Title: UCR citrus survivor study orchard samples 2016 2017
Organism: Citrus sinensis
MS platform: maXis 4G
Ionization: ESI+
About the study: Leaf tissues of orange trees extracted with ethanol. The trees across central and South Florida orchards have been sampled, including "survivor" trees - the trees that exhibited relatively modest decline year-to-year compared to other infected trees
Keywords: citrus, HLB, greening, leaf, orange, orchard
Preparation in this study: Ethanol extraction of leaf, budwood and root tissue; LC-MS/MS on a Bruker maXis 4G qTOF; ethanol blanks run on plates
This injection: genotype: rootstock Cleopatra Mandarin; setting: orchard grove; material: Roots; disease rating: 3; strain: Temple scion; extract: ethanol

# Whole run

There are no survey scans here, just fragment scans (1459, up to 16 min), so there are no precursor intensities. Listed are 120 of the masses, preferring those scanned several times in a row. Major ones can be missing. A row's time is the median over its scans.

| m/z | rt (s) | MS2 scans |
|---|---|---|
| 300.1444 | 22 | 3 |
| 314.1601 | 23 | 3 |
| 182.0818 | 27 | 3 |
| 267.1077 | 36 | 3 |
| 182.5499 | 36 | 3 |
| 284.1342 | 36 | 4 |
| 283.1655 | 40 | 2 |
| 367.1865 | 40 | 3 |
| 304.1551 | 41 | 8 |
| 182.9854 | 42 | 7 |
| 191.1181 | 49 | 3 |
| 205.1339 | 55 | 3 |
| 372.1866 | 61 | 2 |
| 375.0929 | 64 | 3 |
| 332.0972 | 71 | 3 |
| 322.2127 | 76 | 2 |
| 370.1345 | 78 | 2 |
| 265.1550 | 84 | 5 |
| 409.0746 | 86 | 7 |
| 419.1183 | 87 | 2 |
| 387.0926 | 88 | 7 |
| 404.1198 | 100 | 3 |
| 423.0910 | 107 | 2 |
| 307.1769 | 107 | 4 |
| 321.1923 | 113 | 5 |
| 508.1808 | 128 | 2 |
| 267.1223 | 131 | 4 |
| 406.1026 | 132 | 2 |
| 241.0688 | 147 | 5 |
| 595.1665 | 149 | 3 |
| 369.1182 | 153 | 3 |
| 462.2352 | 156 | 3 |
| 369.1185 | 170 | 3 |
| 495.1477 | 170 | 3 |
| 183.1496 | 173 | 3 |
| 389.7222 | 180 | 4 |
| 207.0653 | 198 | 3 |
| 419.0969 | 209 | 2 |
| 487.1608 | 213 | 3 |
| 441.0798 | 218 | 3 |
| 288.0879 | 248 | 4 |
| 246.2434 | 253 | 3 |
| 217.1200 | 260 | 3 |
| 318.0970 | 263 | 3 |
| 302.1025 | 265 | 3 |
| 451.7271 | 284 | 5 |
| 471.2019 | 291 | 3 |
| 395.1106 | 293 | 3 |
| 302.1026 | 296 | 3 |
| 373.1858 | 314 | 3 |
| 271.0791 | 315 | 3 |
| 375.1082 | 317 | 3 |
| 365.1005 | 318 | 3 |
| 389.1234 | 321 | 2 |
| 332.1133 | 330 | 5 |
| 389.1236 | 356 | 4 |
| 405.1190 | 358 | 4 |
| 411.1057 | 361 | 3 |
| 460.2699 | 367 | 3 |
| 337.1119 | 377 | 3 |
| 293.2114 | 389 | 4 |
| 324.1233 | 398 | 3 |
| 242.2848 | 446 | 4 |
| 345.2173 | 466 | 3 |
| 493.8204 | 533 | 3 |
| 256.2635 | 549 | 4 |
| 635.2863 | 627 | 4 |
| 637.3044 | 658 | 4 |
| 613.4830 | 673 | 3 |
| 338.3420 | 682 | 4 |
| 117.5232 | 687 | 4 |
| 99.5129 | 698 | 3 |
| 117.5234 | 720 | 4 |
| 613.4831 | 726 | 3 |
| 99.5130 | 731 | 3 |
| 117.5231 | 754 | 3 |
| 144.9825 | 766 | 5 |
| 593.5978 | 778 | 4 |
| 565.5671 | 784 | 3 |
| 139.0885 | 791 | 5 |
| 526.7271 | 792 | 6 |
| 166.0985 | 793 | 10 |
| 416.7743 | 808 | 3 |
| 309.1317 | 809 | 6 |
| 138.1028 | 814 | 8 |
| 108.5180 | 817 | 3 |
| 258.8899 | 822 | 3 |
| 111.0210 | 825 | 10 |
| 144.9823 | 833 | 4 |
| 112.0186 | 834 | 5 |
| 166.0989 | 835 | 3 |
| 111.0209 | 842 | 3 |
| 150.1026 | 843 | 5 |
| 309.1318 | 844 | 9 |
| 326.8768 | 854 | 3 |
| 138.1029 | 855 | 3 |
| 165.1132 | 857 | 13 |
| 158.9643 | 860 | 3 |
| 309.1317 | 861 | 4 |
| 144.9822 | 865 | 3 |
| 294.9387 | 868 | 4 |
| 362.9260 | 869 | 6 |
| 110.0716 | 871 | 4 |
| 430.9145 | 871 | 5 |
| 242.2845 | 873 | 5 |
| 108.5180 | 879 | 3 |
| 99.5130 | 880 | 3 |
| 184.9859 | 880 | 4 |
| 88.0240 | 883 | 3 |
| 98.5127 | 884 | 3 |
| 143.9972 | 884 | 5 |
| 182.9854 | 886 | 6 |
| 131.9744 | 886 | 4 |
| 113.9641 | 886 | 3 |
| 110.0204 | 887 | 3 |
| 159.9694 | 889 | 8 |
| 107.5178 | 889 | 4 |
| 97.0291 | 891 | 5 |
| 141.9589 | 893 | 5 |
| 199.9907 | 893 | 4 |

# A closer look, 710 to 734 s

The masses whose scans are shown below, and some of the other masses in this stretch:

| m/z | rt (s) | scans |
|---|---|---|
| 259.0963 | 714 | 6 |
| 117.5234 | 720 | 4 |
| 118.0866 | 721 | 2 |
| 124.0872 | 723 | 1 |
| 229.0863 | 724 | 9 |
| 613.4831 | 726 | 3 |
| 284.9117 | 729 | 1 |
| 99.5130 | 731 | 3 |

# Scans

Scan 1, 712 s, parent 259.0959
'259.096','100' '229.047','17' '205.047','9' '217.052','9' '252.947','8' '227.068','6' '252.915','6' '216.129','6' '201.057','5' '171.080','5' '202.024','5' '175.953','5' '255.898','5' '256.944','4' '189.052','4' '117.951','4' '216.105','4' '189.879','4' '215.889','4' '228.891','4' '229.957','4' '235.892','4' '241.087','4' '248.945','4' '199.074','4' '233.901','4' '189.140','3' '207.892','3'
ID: The ion is C15H15O4+.

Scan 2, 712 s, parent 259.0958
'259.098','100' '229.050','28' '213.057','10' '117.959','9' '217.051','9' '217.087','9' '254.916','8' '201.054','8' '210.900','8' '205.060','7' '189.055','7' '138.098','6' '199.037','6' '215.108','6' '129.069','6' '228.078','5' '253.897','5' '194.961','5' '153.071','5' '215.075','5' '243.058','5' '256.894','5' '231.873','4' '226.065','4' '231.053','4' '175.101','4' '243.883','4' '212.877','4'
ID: Ion formula probably C15H15O4+.

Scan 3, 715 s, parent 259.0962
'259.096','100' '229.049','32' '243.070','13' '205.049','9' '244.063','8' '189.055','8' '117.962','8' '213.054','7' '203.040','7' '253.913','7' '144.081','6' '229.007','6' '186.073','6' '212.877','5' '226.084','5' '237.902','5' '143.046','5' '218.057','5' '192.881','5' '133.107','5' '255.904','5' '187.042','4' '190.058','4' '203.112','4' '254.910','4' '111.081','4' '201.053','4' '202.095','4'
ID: The ion is C15H15O4+.

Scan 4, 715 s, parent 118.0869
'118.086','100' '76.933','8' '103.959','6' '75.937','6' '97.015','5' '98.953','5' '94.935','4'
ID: Ion formula probably C5H12NO2+.

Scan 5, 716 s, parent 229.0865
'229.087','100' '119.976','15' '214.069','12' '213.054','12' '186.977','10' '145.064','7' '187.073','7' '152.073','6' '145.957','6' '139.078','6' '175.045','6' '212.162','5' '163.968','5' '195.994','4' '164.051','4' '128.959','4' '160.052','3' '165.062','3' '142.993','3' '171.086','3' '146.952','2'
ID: The ion is C14H13O3+. A better scan would help confirm this.

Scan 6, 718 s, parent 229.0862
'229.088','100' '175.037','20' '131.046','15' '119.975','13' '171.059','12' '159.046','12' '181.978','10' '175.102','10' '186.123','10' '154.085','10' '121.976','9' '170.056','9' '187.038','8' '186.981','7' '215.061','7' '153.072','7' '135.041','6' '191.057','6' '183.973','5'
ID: The ion is C14H13O3+. A better scan would help confirm this.

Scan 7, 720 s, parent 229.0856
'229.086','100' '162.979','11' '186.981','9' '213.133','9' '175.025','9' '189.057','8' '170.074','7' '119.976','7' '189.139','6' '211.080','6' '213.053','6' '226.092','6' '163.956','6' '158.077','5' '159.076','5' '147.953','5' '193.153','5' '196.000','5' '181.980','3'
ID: Ion formula probably C14H13O3+.

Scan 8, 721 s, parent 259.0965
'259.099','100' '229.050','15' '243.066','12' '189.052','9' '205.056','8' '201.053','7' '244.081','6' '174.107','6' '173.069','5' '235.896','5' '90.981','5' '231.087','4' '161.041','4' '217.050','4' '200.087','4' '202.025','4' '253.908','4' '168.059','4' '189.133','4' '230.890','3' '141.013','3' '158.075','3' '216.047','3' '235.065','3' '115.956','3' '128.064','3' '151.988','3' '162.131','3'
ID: Ion formula probably C15H15O4+.

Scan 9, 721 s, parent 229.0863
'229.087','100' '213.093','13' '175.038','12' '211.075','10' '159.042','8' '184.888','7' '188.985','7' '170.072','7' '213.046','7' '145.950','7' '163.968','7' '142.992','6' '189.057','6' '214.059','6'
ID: The ion is C14H13O3+.

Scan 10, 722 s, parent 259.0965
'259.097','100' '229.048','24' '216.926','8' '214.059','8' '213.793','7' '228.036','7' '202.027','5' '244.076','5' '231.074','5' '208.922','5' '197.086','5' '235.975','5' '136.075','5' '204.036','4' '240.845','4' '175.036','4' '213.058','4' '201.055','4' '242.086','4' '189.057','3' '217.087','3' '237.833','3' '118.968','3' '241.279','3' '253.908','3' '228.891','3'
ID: Ion formula probably C15H15O4+.

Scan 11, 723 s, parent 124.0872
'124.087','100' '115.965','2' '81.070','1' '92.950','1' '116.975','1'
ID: Ion formula probably C6H10N3+.

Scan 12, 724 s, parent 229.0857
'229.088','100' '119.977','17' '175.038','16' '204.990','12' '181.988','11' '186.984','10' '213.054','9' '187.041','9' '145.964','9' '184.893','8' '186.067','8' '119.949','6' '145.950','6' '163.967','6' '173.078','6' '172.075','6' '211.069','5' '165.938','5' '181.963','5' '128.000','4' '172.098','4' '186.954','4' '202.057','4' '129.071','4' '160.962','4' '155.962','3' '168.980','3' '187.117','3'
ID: Ion formula probably C14H13O3+.

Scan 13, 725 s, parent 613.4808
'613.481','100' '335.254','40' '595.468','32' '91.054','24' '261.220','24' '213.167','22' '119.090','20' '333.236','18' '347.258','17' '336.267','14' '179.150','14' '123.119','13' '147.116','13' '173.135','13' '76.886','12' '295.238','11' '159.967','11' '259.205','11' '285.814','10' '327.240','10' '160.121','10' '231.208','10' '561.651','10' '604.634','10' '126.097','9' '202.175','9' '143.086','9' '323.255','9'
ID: Ion formula probably C39H65O5+.

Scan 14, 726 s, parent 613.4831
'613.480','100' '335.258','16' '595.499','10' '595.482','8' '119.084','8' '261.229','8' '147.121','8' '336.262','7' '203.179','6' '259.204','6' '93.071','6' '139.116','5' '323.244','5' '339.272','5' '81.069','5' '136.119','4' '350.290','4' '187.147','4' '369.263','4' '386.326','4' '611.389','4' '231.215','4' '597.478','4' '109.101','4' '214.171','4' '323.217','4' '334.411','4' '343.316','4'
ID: The ion is C39H65O5+. A better scan would help confirm this.

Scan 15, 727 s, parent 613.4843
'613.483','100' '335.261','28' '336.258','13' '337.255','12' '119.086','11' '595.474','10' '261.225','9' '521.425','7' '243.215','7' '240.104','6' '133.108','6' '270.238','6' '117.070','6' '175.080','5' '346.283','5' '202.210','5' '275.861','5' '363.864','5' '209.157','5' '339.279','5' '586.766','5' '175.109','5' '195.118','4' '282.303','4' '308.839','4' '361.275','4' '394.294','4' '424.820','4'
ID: The ion is C39H65O5+. A better scan would help confirm this.

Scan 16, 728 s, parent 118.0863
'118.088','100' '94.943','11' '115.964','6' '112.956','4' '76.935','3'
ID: The ion is C5H12NO2+.

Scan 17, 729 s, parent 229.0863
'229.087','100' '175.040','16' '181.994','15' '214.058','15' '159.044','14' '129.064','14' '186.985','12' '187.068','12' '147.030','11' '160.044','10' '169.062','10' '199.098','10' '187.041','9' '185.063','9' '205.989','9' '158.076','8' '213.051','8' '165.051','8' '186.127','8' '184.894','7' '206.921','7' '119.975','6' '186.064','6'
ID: Likely formula C14H12O3 ([M+H]+, ion C14H13O3+).

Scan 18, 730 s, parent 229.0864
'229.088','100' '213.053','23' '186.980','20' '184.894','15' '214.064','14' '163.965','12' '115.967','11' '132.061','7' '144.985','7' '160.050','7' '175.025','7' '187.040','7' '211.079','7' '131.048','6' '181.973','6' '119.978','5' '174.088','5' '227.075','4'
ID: Likely formula C14H12O3 ([M+H]+, ion C14H13O3+).

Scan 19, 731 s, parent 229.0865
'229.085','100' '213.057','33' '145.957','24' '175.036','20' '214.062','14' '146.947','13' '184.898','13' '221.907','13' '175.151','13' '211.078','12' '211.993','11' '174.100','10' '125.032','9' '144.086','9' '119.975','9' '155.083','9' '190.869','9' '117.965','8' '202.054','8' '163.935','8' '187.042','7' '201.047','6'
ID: Likely formula C14H12O3 ([M+H]+, ion C14H13O3+).

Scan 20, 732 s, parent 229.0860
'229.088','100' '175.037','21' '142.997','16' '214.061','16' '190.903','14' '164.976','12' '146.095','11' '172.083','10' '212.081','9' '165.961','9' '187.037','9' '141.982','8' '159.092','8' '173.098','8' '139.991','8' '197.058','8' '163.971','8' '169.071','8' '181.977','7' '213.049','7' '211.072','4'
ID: The ion is C14H13O3+. A better scan would help confirm this.

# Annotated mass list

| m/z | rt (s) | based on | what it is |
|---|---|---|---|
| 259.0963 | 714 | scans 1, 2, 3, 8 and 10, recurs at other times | probably C15H15O4+ (perhaps background, or a peak's tail) |
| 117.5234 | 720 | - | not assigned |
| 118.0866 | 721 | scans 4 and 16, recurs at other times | tentatively C5H12NO2+ (perhaps background, or a peak's tail) |
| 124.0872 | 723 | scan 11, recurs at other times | tentatively C6H10N3+ (perhaps background, or a peak's tail) |
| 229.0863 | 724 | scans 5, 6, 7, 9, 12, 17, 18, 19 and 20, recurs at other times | probably C14H12O3 [M+H]+ (perhaps background, or a peak's tail) |
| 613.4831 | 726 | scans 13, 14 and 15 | tentatively C39H65O5+ |
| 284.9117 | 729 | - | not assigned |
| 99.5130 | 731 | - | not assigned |